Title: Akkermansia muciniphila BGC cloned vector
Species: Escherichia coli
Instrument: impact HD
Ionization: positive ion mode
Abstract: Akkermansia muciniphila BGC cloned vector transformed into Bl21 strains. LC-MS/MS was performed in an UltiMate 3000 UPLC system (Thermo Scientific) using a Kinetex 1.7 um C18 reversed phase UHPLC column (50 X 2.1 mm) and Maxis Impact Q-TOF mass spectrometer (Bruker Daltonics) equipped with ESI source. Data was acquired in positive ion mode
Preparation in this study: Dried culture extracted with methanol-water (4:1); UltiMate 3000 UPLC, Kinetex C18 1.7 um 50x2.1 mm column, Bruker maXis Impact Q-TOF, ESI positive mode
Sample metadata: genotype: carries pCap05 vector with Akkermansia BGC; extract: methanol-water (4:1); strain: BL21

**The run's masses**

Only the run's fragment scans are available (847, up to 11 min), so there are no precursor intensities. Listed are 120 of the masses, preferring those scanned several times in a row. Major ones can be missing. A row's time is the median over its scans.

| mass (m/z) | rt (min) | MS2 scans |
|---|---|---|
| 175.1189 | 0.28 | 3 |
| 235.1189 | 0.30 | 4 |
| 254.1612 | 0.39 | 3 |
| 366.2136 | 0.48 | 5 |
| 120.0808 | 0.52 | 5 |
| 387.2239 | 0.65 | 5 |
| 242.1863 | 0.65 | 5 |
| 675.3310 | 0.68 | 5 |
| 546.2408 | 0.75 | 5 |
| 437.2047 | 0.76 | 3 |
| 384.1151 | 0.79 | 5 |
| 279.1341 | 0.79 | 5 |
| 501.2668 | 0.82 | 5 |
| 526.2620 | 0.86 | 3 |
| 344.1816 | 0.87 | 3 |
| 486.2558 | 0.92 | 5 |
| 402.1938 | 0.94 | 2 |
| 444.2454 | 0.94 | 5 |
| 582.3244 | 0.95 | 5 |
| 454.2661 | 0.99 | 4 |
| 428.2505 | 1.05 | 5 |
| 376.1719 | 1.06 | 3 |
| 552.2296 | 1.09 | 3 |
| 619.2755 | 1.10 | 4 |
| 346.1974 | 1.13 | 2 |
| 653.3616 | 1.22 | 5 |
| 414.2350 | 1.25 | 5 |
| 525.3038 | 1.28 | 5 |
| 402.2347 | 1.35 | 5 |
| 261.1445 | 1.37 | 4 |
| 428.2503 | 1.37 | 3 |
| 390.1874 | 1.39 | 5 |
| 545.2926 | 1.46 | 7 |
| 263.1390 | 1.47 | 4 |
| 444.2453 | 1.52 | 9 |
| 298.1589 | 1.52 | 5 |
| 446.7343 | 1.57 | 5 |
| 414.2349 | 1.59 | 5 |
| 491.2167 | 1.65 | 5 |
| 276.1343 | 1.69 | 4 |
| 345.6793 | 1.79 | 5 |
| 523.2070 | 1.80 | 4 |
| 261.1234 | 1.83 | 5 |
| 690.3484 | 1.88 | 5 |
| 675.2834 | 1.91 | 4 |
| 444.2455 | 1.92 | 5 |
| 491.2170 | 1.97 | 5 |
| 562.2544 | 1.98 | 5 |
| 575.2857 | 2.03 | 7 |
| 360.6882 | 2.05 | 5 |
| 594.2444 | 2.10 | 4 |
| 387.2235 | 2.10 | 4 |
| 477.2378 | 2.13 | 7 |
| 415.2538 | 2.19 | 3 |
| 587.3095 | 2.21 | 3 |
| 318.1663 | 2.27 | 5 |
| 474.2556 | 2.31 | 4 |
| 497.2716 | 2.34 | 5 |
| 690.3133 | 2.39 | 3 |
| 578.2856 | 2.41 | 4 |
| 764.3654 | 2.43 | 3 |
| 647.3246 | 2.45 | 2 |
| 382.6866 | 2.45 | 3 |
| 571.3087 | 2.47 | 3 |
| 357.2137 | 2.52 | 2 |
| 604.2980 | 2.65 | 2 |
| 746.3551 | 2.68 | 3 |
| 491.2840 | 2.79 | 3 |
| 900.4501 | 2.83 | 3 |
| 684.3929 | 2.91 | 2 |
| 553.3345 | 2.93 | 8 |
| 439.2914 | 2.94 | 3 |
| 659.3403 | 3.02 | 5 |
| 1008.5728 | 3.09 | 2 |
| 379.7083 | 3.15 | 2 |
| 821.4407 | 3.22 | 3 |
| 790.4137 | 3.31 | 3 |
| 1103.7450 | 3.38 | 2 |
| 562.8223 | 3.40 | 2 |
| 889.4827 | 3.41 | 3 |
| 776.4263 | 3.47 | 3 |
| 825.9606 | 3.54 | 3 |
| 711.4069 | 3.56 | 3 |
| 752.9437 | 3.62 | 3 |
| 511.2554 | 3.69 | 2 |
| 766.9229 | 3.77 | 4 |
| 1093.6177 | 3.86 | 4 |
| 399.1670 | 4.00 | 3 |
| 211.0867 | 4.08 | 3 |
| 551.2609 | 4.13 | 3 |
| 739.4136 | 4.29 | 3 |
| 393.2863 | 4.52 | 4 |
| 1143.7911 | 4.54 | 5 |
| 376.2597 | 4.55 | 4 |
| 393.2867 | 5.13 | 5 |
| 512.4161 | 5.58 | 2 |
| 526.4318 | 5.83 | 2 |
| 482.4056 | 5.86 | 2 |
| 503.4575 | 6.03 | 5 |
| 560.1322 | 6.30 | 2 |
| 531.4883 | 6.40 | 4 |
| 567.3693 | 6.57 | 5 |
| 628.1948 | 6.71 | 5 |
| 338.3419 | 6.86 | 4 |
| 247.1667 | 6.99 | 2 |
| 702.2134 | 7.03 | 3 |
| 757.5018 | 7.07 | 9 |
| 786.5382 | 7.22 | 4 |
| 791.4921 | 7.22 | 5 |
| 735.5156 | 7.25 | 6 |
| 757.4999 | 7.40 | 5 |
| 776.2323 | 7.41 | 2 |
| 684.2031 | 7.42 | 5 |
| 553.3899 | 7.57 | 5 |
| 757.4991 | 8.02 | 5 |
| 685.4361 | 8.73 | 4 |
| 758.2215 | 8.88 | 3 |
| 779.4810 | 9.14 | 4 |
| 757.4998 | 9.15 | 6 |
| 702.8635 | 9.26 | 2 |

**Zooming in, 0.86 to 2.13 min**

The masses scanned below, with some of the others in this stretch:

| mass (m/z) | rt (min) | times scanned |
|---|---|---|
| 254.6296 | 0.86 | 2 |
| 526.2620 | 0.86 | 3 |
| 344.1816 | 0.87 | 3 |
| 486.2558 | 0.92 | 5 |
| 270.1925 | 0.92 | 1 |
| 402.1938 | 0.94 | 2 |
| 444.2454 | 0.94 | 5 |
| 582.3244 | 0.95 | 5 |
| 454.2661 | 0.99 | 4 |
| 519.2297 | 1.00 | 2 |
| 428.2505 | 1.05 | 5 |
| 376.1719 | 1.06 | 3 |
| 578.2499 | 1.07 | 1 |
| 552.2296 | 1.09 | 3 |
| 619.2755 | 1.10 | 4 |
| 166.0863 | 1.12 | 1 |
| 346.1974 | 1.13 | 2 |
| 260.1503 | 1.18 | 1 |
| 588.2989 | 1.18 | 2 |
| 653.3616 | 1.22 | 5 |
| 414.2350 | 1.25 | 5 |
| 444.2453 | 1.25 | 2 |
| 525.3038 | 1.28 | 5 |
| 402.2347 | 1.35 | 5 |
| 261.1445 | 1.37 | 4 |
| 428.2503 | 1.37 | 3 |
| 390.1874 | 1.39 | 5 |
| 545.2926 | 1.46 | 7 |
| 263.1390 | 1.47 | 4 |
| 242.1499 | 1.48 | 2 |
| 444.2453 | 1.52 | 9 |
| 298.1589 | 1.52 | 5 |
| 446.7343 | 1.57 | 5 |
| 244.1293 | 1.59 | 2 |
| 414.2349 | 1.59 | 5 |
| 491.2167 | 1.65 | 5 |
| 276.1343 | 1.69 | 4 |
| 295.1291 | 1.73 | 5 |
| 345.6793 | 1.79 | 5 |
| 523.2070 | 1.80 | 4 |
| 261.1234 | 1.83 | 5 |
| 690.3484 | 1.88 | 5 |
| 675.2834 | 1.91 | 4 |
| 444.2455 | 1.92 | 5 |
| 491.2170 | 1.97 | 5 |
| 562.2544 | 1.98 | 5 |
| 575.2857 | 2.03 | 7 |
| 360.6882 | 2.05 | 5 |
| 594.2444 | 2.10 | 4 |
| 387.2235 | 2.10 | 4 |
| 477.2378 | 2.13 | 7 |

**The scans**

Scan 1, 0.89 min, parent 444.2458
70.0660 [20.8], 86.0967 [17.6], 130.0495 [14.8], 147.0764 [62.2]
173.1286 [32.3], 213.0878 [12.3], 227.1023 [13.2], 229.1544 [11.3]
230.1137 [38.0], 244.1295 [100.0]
Ion C19H34N5O7+, likely [M+H]+ of C19H33N5O7; structure open. Estimated probability 0.93.
Annotated peaks: 70.0660 C4H8N+; 86.0967 C5H12N+; 130.0495 C5H8NO3+; 147.0764 C5H11N2O3+; 173.1286 C8H17N2O2+; 213.0878 C9H13N2O4+; 227.1023 C10H15N2O4+; 229.1544 C11H21N2O3+; 230.1137 C9H16N3O4+; 244.1295 C10H18N3O4+
Candidates for C19H33N5O7 [M+H]+, with the chance of each: CCC(C)C(NC(=O)C(N)CO)C(=O)N1CCCC1C(=O)NC(CCC(N)=O)C(=O)O (in silico): 0.09; CC(C)CC(NC(=O)C(N)CO)C(=O)N1CCCC1C(=O)NC(CCC(N)=O)C(=O)O (in silico): 0.06; something else: 0.85

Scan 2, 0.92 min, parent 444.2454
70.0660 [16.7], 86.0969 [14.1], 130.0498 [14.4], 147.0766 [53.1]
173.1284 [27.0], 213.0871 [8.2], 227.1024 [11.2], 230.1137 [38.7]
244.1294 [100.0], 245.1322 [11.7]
Ion C19H34N5O7+, likely [M+H]+ of C19H33N5O7; structure open. Estimated probability 0.94.
Annotated peaks: 70.0660 C4H8N+; 86.0969 C5H12N+; 130.0498 C5H8NO3+; 147.0766 C5H11N2O3+; 173.1284 C8H17N2O2+; 213.0871 C9H13N2O4+; 227.1024 C10H15N2O4+; 230.1137 C9H16N3O4+; 244.1294 C10H18N3O4+
Candidates for C19H33N5O7 [M+H]+, with the chance of each: CCC(C)C(NC(=O)C(N)CO)C(=O)N1CCCC1C(=O)NC(CCC(N)=O)C(=O)O (in silico): 0.09; CC(C)CC(NC(=O)C(N)CO)C(=O)N1CCCC1C(=O)NC(CCC(N)=O)C(=O)O (in silico): 0.06; something else: 0.85

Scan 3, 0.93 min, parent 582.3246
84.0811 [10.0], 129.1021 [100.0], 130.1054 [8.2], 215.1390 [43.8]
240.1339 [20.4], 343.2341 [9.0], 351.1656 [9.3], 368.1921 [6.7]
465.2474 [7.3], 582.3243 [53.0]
Ion C26H44N7O8+, likely [M+H]+ of C26H43N7O8; structure open. Estimated probability 0.97. Class: Polypeptides.
Annotated peaks: 84.0811 C5H10N+; 129.1021 C6H13N2O+; 215.1390 C10H19N2O3+; 240.1339 C11H18N3O3+; 343.2341 C16H31N4O4+; 368.1921 C16H26N5O5+; 582.3243 C26H44N7O8+ (precursor)

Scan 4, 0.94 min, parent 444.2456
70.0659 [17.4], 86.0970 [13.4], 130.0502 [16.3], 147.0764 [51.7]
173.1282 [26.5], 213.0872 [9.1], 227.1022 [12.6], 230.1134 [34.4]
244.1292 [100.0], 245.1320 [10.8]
Ion C19H34N5O7+, likely [M+H]+ of C19H33N5O7; structure open. Estimated probability 0.97.
Annotated peaks: 70.0659 C4H8N+; 86.0970 C5H12N+; 130.0502 C5H8NO3+; 147.0764 C5H11N2O3+; 173.1282 C8H17N2O2+; 213.0872 C9H13N2O4+; 227.1022 C10H15N2O4+; 230.1134 C9H16N3O4+; 244.1292 C10H18N3O4+
Candidates for C19H33N5O7 [M+H]+, with the chance of each: CCC(C)C(NC(=O)C(N)CO)C(=O)N1CCCC1C(=O)NC(CCC(N)=O)C(=O)O (in silico): 0.13; CC(C)CC(NC(=O)C(N)CO)C(=O)N1CCCC1C(=O)NC(CCC(N)=O)C(=O)O (in silico): 0.06; something else: 0.81

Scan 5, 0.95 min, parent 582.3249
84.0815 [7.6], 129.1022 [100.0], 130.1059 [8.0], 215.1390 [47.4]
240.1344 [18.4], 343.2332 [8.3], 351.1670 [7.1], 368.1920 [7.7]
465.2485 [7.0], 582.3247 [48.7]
Ion C26H44N7O8+, likely [M+H]+ of C26H43N7O8; structure open. Estimated probability 0.98. Class: Polypeptides.
Annotated peaks: 84.0815 C5H10N+; 129.1022 C6H13N2O+; 215.1390 C10H19N2O3+; 240.1344 C11H18N3O3+; 351.1670 C16H23N4O5+; 368.1920 C16H26N5O5+; 582.3247 C26H44N7O8+ (precursor)

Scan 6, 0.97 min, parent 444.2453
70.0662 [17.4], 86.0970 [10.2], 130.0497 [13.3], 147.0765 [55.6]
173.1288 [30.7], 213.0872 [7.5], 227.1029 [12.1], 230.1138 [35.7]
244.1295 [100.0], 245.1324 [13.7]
Ion C19H34N5O7+, likely [M+H]+ of C19H33N5O7; structure open. Estimated probability 0.97.
Annotated peaks: 70.0662 C4H8N+; 86.0970 C5H12N+; 130.0497 C5H8NO3+; 147.0765 C5H11N2O3+; 173.1288 C8H17N2O2+; 213.0872 C9H13N2O4+; 227.1029 C10H15N2O4+; 230.1138 C9H16N3O4+; 244.1295 C10H18N3O4+
Candidates for C19H33N5O7 [M+H]+, with the chance of each: CCC(C)C(NC(=O)C(N)CO)C(=O)N1CCCC1C(=O)NC(CCC(N)=O)C(=O)O (in silico): 0.13; CC(C)CC(NC(=O)C(N)CO)C(=O)N1CCCC1C(=O)NC(CCC(N)=O)C(=O)O (in silico): 0.06; something else: 0.81

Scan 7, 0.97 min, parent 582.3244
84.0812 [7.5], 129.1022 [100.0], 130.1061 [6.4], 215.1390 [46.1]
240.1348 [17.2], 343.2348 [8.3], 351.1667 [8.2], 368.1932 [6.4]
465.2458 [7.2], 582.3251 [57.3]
Ion C26H44N7O8+, likely [M+H]+ of C26H43N7O8; structure open. Estimated probability 0.98. Class: Polypeptides.
Annotated peaks: 84.0812 C5H10N+; 129.1022 C6H13N2O+; 215.1390 C10H19N2O3+; 240.1348 C11H18N3O3+; 343.2348 C16H31N4O4+; 351.1667 C16H23N4O5+; 368.1932 C16H26N5O5+; 465.2458 C21H33N6O6+; 582.3251 C26H44N7O8+ (precursor)

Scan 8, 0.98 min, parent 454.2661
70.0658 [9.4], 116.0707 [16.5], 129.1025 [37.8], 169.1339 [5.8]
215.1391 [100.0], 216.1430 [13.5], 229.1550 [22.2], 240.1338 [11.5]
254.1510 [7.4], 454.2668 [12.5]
Ion C21H36N5O6+, likely [M+H]+ of C21H35N5O6; structure open. Estimated probability 0.95. Class: Polypeptides.
Annotated peaks: 70.0658 C4H8N+; 116.0707 C5H10NO2+; 129.1025 C6H13N2O+; 169.1339 C9H17N2O+; 215.1391 C10H19N2O3+; 229.1550 C11H21N2O3+; 240.1338 C11H18N3O3+; 254.1510 C12H20N3O3+; 454.2668 C21H36N5O6+ (precursor)
Candidates for C21H35N5O6 [M+H]+, with the chance of each: CC(C)C(NC(=O)C1CCCN1C(=O)C(CCCCN)NC(=O)C1CCC(=O)N1)C(=O)O (in silico): 0.22; something else: 0.78

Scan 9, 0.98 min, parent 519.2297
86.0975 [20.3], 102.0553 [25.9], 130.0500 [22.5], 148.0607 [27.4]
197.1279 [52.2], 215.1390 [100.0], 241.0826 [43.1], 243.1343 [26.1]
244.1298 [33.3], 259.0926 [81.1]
Ion C21H35N4O11+, likely [M+H]+ of C21H34N4O11; structure open. Estimated probability 0.97. Class: Polypeptides.
Annotated peaks: 86.0975 C5H12N+; 102.0553 C4H8NO2+; 130.0500 C5H8NO3+; 148.0607 C5H10NO4+; 197.1279 C10H17N2O2+; 215.1390 C10H19N2O3+; 241.0826 C10H13N2O5+; 243.1343 C11H19N2O4+; 244.1298 C10H18N3O4+; 259.0926 C10H15N2O6+
Candidates for C21H34N4O11 [M+H]+, with the chance of each: CC(C)CC(NC(=O)C(N)CCC(=O)O)C(=O)NC(CCC(=O)O)C(=O)NC(CCC(=O)O)C(=O)O (in silico): 0.10; CCC(C)C(NC(=O)C(N)CCC(=O)O)C(=O)NC(CCC(=O)O)C(=O)NC(CCC(=O)O)C(=O)O (in silico): 0.03; something else: 0.87

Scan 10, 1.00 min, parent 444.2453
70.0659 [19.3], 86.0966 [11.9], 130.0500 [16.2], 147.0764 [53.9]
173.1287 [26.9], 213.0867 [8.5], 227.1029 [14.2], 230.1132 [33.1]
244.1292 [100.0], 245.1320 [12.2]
Ion C19H34N5O7+, likely [M+H]+ of C19H33N5O7; structure open. Estimated probability 0.94.
Annotated peaks: 70.0659 C4H8N+; 86.0966 C5H12N+; 130.0500 C5H8NO3+; 147.0764 C5H11N2O3+; 173.1287 C8H17N2O2+; 213.0867 C9H13N2O4+; 227.1029 C10H15N2O4+; 230.1132 C9H16N3O4+; 244.1292 C10H18N3O4+
Candidates for C19H33N5O7 [M+H]+, with the chance of each: CCC(C)C(NC(=O)C(N)CO)C(=O)N1CCCC1C(=O)NC(CCC(N)=O)C(=O)O (in silico): 0.09; CC(C)CC(NC(=O)C(N)CO)C(=O)N1CCCC1C(=O)NC(CCC(N)=O)C(=O)O (in silico): 0.06; something else: 0.85

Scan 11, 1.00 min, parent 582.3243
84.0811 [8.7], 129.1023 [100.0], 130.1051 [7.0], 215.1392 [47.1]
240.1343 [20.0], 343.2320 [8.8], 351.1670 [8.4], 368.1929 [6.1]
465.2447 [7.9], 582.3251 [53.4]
Ion C26H44N7O8+, likely [M+H]+ of C26H43N7O8; structure open. Estimated probability 0.98. Class: Polypeptides.
Annotated peaks: 84.0811 C5H10N+; 129.1023 C6H13N2O+; 215.1392 C10H19N2O3+; 240.1343 C11H18N3O3+; 343.2320 C11H31N6O6+; 351.1670 C16H23N4O5+; 368.1929 C16H26N5O5+; 465.2447 C21H33N6O6+; 582.3251 C26H44N7O8+ (precursor)

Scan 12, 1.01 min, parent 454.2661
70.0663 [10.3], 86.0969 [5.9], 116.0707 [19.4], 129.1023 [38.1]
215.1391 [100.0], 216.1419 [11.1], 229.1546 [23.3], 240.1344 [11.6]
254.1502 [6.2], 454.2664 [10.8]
Ion C21H36N5O6+, likely [M+H]+ of C21H35N5O6; structure open. Estimated probability 0.95. Class: Polypeptides.
Annotated peaks: 86.0969 C5H12N+; 116.0707 C5H10NO2+; 129.1023 C6H13N2O+; 215.1391 C10H19N2O3+; 229.1546 C11H21N2O3+; 240.1344 C11H18N3O3+; 254.1502 C12H20N3O3+; 454.2664 C21H36N5O6+ (precursor)
Candidates for C21H35N5O6 [M+H]+, with the chance of each: CC(C)C(NC(=O)C1CCCN1C(=O)C(CCCCN)NC(=O)C1CCC(=O)N1)C(=O)O (in silico): 0.22; something else: 0.78

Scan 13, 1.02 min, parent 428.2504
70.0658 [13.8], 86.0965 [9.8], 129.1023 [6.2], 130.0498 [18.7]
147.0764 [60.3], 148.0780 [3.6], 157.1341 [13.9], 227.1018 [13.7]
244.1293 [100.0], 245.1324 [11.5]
Ion C19H34N5O6+, likely [M+H]+ of C19H33N5O6; structure open. Estimated probability 0.96. Class: Polypeptides.
Annotated peaks: 70.0658 C4H8N+; 86.0965 C5H12N+; 129.1023 C6H13N2O+; 130.0498 C5H8NO3+; 147.0764 C5H11N2O3+; 157.1341 C8H17N2O+; 227.1018 C8H13N5O3+•; 244.1293 C10H18N3O4+
Candidates for C19H33N5O6 [M+H]+, with the chance of each: CCC(C)C(NC(=O)C(C)N)C(=O)N1CCCC1C(=O)NC(CCC(N)=O)C(=O)O (in silico): 0.14; CC(C)CC(NC(=O)C(C)N)C(=O)N1CCCC1C(=O)NC(CCC(N)=O)C(=O)O (in silico): 0.09; something else: 0.77

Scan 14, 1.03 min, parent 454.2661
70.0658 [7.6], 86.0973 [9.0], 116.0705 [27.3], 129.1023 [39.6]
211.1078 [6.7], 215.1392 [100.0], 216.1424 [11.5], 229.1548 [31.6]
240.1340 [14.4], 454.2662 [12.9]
Ion C21H36N5O6+, likely [M+H]+ of C21H35N5O6; structure open. Estimated probability 0.93. Class: Polypeptides.
Annotated peaks: 70.0658 C4H8N+; 86.0973 C5H12N+; 116.0705 C5H10NO2+; 129.1023 C6H13N2O+; 211.1078 C10H15N2O3+; 215.1392 C10H19N2O3+; 229.1548 C11H21N2O3+; 240.1340 C11H18N3O3+; 454.2662 C21H36N5O6+ (precursor)
Candidates for C21H35N5O6 [M+H]+, with the chance of each: CC(C)C(NC(=O)C1CCCN1C(=O)C(CCCCN)NC(=O)C1CCC(=O)N1)C(=O)O (in silico): 0.22; something else: 0.78

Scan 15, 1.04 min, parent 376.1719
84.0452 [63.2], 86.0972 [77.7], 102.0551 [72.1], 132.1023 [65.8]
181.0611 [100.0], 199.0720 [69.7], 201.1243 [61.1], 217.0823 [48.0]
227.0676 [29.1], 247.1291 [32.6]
Ion C15H26N3O8+, likely [M+H]+ of C15H25N3O8; structure open. Estimated probability 0.97. Class: Polypeptides.
Annotated peaks: 84.0452 C4H6NO+; 86.0972 C5H12N+; 102.0551 C4H8NO2+; 132.1023 C6H14NO2+; 181.0611 C8H9N2O3+; 199.0720 C8H11N2O4+; 201.1243 C9H17N2O3+; 217.0823 C8H13N2O5+; 227.0676 C9H11N2O5+; 247.1291 C10H19N2O5+
Candidates for C15H25N3O8 [M+H]+, with the chance of each: Glu-Asp-Leu, CC(C)CC(NC(=O)C(CC(=O)O)NC(=O)C(N)CCC(=O)O)C(=O)O: 0.18; Glu-Asp-Ile, CCC(C)C(NC(=O)C(CC(=O)O)NC(=O)C(N)CCC(=O)O)C(=O)O: 0.08; something else: 0.74

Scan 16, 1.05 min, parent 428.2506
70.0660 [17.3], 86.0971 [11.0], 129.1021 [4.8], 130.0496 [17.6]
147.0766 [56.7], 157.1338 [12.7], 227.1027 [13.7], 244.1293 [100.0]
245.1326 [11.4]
Ion C19H34N5O6+, likely [M+H]+ of C19H33N5O6; structure open. Estimated probability 0.98. Class: Polypeptides.
Annotated peaks: 70.0660 C4H8N+; 86.0971 C5H12N+; 129.1021 C6H13N2O+; 130.0496 C5H8NO3+; 147.0766 C5H11N2O3+; 157.1338 C8H17N2O+; 227.1027 C10H15N2O4+; 244.1293 C10H18N3O4+
Candidates for C19H33N5O6 [M+H]+, with the chance of each: CCC(C)C(NC(=O)C(C)N)C(=O)N1CCCC1C(=O)NC(CCC(N)=O)C(=O)O (in silico): 0.10; CC(C)CC(NC(=O)C(C)N)C(=O)N1CCCC1C(=O)NC(CCC(N)=O)C(=O)O (in silico): 0.07; something else: 0.83

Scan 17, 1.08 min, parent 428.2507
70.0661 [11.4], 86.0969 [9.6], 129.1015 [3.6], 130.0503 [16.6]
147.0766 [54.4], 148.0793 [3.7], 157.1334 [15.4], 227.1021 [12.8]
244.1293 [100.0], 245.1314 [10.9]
Ion C19H34N5O6+, likely [M+H]+ of C19H33N5O6; structure open. Estimated probability 0.97. Class: Polypeptides.
Annotated peaks: 70.0661 C4H8N+; 86.0969 C5H12N+; 130.0503 C5H8NO3+; 147.0766 C5H11N2O3+; 157.1334 C8H17N2O+; 244.1293 C10H18N3O4+
Candidates for C19H33N5O6 [M+H]+, with the chance of each: CCC(C)C(NC(=O)C(C)N)C(=O)N1CCCC1C(=O)NC(CCC(N)=O)C(=O)O (in silico): 0.14; CC(C)CC(NC(=O)C(C)N)C(=O)N1CCCC1C(=O)NC(CCC(N)=O)C(=O)O (in silico): 0.09; something else: 0.77

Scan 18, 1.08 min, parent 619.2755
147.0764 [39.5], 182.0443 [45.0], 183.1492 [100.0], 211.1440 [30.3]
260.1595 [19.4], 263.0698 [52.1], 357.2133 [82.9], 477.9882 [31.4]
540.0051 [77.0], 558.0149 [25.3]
Composition C25H43N6O10S+; not identified further. Another ion of the same compound would help confirm this. Estimated probability 0.92.
Annotated peaks: 147.0764 C5H11N2O3+; 182.0443 C8H8NO4+; 183.1492 C10H19N2O+; 211.1440 C11H19N2O2+

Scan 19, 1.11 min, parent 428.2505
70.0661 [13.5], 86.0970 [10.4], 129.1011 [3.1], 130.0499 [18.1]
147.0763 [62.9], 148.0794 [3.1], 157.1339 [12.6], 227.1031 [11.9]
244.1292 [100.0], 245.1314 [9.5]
Ion C19H34N5O6+, likely [M+H]+ of C19H33N5O6; structure open. Estimated probability 0.98. Class: Polypeptides.
Annotated peaks: 70.0661 C4H8N+; 86.0970 C5H12N+; 130.0499 C5H8NO3+; 147.0763 C5H11N2O3+; 157.1339 C8H17N2O+; 227.1031 C10H15N2O4+; 244.1292 C10H18N3O4+
Candidates for C19H33N5O6 [M+H]+, with the chance of each: CCC(C)C(NC(=O)C(C)N)C(=O)N1CCCC1C(=O)NC(CCC(N)=O)C(=O)O (in silico): 0.10; CC(C)CC(NC(=O)C(C)N)C(=O)N1CCCC1C(=O)NC(CCC(N)=O)C(=O)O (in silico): 0.07; something else: 0.83

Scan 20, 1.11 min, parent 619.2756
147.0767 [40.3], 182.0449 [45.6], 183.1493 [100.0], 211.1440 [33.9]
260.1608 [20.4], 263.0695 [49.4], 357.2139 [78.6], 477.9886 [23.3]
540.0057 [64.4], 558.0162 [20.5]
Composition C25H43N6O10S+; not identified further. Another ion of the same compound would help confirm this. Estimated probability 0.92.
Annotated peaks: 147.0767 C5H11N2O3+; 182.0449 C8H8NO4+; 183.1493 C10H19N2O+; 211.1440 C11H19N2O2+; 260.1608 C11H22N3O4+

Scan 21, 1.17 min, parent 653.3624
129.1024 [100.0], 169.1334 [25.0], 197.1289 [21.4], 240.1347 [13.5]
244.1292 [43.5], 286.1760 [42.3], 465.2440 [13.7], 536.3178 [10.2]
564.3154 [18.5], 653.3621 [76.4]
Ion C29H49N8O9+, likely [M+H]+ of C29H48N8O9; structure open. Estimated probability 0.96. Class: Polypeptides.
Annotated peaks: 129.1024 C6H13N2O+; 169.1334 C9H17N2O+; 197.1289 C10H17N2O2+; 240.1347 C11H18N3O3+; 244.1292 C10H18N3O4+; 286.1760 C13H24N3O4+; 564.3154 C26H42N7O7+; 653.3621 C29H49N8O9+ (precursor)
Candidates for C29H48N8O9 [M+H]+, with the chance of each: CC(NC(=O)C(NC(=O)C1CCCN1C(=O)C(CCCCN)NC(=O)C(CCC(N)=O)NC(=O)C1CCC(=O)N1)C(C)C)C(=O)O (in silico): 0.14; something else: 0.86

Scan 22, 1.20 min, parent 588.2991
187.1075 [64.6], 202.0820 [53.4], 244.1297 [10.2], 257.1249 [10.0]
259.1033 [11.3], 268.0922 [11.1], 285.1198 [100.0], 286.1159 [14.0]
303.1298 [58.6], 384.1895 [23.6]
Ion C24H42N7O10+, likely [M+H]+ of C24H41N7O10; structure open. Estimated probability 0.96. Class: Carboxylic acids and derivatives.
Annotated peaks: 187.1075 C8H15N2O3+; 202.0820 C7H12N3O4+; 244.1297 C10H18N3O4+; 286.1159 C10H16N5O5+; 384.1895 C16H26N5O6+

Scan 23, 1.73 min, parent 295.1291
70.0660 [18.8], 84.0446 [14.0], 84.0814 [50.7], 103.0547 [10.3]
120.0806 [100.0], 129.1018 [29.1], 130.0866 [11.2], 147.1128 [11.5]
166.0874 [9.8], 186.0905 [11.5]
Likely Glutamylphenylalanine, NC(CCC(=O)NC(Cc1ccccc1)C(=O)O)C(=O)O (C14H18N2O5, [M+H]+). Estimated probability 0.78. Class: Carboxylic acids and derivatives.
Annotated peaks: 70.0660 C4H8N+; 84.0446 C4H6NO+; 84.0814 C5H10N+; 103.0547 C8H7+; 120.0806 C8H10N+ phenylalanine immonium; 129.1018 C6H13N2O+; 130.0866 C6H12NO2+; 147.1128 C6H15N2O2+; 166.0874 C9H12NO2+
Candidates for C14H18N2O5 [M+H]+, with the chance of each: Glutamylphenylalanine, NC(CCC(=O)NC(Cc1ccccc1)C(=O)O)C(=O)O: 0.78; something else: 0.22

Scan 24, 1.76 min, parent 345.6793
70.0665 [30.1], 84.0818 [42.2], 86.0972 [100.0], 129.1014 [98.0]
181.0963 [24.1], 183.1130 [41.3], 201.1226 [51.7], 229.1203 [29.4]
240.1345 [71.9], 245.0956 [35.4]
Low-mass fragments fit 86.0972 C5H12N+, 84.0818 C5H10N+. Often a marker: 86.0972 (leucine or isoleucine immonium), 84.0818 (lysine or pipecolate immonium); isomers are possible.

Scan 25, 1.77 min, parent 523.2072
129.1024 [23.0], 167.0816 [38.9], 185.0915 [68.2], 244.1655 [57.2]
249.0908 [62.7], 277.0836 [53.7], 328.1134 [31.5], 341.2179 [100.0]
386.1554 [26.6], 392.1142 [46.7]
Formula candidates: C20H35N4O10S+, score 0.09.

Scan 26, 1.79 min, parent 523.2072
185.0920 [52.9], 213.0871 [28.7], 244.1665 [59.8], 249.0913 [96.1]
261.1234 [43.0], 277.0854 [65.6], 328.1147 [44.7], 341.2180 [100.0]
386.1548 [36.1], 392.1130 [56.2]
No confident match or formula.

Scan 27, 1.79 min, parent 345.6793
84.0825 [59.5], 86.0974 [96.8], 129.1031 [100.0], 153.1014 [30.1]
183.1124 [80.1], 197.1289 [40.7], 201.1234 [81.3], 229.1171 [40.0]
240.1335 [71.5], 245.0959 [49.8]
Low-mass fragments fit 129.1031 C6H13N2O+, 86.0974 C5H12N+. Often a marker: 86.0974 (leucine or isoleucine immonium); isomers are possible.

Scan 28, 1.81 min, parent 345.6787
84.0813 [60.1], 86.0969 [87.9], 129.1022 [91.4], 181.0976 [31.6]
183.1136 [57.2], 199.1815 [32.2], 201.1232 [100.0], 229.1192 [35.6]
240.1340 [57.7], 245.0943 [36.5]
Low-mass fragments fit 86.0969 C5H12N+, 84.0813 C5H10N+. Often a marker: 86.0969 (leucine or isoleucine immonium), 84.0813 (lysine or pipecolate immonium); isomers are possible.

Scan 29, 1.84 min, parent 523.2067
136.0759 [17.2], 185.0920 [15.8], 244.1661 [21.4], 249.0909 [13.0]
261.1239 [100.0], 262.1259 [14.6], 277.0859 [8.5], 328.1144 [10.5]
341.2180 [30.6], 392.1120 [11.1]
Low-mass fragments fit 136.0759 C8H10NO+. Often a marker: 136.0759 (tyrosine immonium); isomers are possible.

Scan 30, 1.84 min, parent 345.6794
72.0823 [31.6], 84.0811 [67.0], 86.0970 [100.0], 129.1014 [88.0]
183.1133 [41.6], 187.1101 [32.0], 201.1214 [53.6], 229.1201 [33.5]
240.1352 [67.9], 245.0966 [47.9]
Low-mass fragments fit 86.0970 C5H12N+, 84.0811 C5H10N+. Often a marker: 86.0970 (leucine or isoleucine immonium), 84.0811 (lysine or pipecolate immonium); isomers are possible.

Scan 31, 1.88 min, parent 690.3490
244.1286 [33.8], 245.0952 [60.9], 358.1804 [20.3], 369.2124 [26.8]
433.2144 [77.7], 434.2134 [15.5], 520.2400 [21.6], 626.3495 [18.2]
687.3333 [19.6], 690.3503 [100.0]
Unknown.

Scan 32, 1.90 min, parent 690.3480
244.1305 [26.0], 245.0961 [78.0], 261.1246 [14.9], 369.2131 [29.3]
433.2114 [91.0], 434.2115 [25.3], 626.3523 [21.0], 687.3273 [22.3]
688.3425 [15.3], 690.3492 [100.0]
No confident match or formula.

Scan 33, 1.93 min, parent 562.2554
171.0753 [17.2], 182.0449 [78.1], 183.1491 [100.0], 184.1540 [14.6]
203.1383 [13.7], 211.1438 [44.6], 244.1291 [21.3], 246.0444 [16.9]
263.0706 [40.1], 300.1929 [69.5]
Tentative composition C23H40N5O9S+. Estimated probability 0.63.
Annotated peaks: 171.0753 C5H9N5O2+•; 182.0449 C8H8NO4+; 183.1491 C10H19N2O+; 211.1438 C11H19N2O2+; 244.1291 C10H18N3O4+; 300.1929 C14H26N3O4+

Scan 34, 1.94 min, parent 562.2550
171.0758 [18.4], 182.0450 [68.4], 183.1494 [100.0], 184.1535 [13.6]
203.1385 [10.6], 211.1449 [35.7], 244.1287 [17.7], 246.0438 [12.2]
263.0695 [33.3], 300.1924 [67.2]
Tentative composition C23H40N5O9S+. Estimated probability 0.63.
Annotated peaks: 182.0450 C8H8NO4+; 183.1494 C10H19N2O+; 211.1449 C11H19N2O2+; 300.1924 C14H26N3O4+

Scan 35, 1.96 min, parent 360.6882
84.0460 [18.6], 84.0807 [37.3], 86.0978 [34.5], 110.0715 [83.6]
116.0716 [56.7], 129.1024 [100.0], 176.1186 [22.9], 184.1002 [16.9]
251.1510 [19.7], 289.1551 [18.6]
Low-mass fragments fit 116.0716 C5H10NO2+, 110.0715 C5H8N3+, 84.0807 C5H10N+. Often a marker: 110.0715 (histidine immonium), 84.0807 (lysine or pipecolate immonium); isomers are possible.

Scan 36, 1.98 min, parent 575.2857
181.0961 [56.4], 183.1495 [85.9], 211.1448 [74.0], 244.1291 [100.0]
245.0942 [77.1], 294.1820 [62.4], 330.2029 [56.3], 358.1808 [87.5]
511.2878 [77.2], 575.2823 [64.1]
No annotation.

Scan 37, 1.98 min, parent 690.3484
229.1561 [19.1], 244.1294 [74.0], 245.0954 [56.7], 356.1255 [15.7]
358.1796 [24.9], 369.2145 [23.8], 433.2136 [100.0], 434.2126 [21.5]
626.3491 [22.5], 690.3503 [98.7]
Not annotated.

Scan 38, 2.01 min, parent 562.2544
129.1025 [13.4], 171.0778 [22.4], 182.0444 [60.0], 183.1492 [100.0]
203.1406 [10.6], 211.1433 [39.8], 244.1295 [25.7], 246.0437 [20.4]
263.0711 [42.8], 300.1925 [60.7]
Tentative composition C23H40N5O9S+. Estimated probability 0.63.
Annotated peaks: 129.1025 C6H13N2O+; 171.0778 C7H11N2O3+; 182.0444 C8H8NO4+; 183.1492 C10H19N2O+; 211.1433 C9H17N5O+•; 244.1295 C10H18N3O4+; 300.1925 C14H26N3O4+

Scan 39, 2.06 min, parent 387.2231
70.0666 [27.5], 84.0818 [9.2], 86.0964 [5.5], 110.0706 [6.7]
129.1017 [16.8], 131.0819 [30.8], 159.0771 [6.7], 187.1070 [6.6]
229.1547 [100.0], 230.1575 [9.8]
Ion C17H31N4O6+, likely [M+H]+ of C17H30N4O6; structure open. Estimated probability 0.97. Class: Polypeptides.
Annotated peaks: 84.0818 C5H10N+; 86.0964 C5H12N+; 110.0706 C5H8N3+; 129.1017 C6H13N2O+; 131.0819 C5H11N2O2+; 159.0771 C6H11N2O3+; 229.1547 C11H21N2O3+

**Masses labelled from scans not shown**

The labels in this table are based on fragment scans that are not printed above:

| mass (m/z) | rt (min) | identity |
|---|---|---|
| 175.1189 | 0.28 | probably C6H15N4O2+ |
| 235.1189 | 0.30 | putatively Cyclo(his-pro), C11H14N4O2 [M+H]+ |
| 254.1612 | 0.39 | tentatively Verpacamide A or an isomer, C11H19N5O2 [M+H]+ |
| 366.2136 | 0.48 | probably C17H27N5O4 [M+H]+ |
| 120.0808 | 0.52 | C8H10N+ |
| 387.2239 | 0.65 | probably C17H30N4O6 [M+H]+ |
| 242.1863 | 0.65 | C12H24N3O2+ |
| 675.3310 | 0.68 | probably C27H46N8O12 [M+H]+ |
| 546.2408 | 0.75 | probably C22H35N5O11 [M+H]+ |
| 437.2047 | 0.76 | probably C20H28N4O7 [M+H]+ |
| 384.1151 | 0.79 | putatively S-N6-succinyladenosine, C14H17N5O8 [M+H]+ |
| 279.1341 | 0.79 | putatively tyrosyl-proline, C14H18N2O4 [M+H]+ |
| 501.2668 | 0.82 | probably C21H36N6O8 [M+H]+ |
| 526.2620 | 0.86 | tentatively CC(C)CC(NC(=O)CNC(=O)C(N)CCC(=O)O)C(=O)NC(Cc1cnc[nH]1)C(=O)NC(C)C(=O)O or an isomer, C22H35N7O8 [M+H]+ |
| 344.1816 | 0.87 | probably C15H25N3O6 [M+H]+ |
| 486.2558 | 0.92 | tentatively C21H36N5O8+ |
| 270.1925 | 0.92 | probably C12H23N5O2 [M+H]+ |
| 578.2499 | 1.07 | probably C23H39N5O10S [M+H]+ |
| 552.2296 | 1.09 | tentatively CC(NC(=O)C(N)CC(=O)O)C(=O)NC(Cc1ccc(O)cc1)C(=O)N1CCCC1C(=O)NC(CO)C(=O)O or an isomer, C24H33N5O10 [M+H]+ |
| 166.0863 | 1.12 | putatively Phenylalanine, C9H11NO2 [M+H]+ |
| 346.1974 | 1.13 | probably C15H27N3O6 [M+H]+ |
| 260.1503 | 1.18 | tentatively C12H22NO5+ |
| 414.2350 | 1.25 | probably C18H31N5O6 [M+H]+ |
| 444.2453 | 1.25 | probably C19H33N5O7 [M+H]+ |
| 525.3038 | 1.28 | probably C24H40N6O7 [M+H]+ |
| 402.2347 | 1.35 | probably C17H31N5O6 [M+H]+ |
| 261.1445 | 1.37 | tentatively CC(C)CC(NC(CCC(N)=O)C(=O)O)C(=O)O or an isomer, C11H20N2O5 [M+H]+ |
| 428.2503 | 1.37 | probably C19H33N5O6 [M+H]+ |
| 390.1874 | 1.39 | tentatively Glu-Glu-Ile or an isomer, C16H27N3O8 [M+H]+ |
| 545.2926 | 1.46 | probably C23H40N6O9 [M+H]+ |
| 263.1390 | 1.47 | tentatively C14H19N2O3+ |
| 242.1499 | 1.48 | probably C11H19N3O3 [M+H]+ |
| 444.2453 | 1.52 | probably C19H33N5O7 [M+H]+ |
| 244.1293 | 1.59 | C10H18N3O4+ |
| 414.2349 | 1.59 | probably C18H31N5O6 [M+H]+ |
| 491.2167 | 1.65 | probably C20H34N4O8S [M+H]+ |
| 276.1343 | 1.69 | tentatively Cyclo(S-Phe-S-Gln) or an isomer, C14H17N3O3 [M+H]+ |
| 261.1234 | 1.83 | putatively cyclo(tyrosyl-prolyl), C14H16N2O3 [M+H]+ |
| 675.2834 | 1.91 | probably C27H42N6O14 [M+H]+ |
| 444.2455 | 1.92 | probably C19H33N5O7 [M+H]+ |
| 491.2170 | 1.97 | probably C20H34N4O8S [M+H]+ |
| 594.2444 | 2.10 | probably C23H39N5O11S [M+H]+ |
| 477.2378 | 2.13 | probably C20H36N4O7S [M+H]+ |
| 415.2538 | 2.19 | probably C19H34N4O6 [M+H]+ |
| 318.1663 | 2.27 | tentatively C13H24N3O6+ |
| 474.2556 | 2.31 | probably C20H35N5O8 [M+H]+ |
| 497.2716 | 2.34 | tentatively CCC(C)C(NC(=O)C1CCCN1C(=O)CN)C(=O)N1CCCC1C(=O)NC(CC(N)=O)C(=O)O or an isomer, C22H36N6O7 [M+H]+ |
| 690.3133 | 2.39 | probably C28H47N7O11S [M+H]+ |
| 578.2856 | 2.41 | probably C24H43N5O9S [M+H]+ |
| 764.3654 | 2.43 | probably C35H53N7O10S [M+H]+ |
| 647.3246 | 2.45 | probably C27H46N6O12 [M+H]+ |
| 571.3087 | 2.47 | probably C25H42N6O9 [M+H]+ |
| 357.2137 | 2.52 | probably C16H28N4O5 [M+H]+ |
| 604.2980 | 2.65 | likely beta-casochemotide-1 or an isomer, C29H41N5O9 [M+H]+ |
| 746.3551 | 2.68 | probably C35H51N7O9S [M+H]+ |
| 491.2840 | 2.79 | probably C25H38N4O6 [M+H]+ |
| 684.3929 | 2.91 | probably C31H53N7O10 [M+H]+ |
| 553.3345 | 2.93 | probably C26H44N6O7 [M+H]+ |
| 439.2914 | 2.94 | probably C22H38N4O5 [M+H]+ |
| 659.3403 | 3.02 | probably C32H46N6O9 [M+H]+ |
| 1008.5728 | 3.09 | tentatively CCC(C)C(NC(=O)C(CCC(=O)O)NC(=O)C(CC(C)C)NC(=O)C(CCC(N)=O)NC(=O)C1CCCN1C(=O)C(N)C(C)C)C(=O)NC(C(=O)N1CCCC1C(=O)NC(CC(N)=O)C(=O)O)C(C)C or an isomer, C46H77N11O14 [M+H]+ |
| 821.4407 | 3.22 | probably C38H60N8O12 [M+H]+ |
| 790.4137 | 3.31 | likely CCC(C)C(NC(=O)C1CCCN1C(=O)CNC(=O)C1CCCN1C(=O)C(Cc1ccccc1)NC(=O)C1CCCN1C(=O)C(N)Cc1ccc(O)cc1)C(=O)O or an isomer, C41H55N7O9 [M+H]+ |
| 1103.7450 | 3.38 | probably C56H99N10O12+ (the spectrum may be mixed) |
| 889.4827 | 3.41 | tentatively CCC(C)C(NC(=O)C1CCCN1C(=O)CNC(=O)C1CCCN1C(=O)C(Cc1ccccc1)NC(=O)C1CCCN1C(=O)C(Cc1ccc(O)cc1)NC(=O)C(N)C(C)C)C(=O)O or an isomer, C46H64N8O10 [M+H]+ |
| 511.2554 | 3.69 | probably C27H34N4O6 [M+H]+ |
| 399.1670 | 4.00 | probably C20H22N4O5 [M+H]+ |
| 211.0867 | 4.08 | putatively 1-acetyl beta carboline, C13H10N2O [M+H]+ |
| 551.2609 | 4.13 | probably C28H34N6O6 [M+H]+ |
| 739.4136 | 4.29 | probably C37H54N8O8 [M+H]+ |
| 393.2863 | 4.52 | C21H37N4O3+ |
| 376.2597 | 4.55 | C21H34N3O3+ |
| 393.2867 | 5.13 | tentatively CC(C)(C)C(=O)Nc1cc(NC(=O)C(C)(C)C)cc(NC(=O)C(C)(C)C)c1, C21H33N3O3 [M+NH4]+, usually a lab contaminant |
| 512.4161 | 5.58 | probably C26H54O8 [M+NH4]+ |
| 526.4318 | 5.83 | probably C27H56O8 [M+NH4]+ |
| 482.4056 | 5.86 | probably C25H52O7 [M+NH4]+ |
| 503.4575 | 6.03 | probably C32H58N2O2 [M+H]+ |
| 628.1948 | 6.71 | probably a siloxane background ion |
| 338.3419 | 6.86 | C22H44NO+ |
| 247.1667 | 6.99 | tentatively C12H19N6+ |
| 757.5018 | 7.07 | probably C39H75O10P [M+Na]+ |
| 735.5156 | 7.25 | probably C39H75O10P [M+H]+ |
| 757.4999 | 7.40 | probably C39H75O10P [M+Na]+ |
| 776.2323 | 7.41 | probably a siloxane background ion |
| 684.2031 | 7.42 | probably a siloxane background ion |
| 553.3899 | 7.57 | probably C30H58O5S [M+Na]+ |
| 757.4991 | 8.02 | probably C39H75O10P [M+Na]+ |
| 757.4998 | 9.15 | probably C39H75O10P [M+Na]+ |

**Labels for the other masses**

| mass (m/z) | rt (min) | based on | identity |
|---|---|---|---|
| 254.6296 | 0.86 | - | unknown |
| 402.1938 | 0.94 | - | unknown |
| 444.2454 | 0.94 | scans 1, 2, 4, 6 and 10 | probably C19H33N5O7 [M+H]+ |
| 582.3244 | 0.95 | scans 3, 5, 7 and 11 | probably C26H43N7O8 [M+H]+ |
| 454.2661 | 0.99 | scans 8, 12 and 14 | probably C21H35N5O6 [M+H]+ |
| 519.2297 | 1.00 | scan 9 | probably C21H34N4O11 [M+H]+ |
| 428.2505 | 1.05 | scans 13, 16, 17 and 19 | probably C19H33N5O6 [M+H]+ |
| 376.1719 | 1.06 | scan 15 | probably C15H25N3O8 [M+H]+ |
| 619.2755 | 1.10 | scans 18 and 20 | probably C25H43N6O10S+ |
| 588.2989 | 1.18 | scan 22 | probably C24H41N7O10 [M+H]+ |
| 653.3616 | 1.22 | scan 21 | probably C29H48N8O9 [M+H]+ |
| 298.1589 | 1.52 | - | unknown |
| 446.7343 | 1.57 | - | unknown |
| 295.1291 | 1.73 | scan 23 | likely Glutamylphenylalanine, C14H18N2O5 [M+H]+ |
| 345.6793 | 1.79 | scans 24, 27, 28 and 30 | unknown |
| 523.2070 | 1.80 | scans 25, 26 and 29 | unknown |
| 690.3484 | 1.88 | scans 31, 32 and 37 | unknown |
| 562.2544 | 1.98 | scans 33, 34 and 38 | tentatively C23H40N5O9S+ |
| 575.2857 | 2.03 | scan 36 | unknown |
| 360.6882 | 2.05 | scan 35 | unknown |
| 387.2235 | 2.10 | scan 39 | probably C17H30N4O6 [M+H]+ |
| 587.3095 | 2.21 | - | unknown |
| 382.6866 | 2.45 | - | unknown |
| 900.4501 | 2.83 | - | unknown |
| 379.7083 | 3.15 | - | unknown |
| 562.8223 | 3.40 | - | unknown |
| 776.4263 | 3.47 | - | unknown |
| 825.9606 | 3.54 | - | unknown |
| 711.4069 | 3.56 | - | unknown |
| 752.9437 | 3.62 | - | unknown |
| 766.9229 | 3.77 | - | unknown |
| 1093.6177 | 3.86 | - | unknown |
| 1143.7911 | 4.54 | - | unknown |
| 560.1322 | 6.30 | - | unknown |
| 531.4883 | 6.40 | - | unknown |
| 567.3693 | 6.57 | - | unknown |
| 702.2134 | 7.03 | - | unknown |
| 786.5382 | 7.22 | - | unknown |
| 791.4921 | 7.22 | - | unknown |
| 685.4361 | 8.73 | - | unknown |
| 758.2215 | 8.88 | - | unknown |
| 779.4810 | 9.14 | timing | probably [M+2Na-H]+ of the molecule that gives 757.4998 (C39H75O10P) |
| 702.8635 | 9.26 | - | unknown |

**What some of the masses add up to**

- At 9.15 min, 2 masses probably come from one molecule, C39H75O10P: 757.4998 [M+Na]+ and 779.4810 [M+2Na-H]+.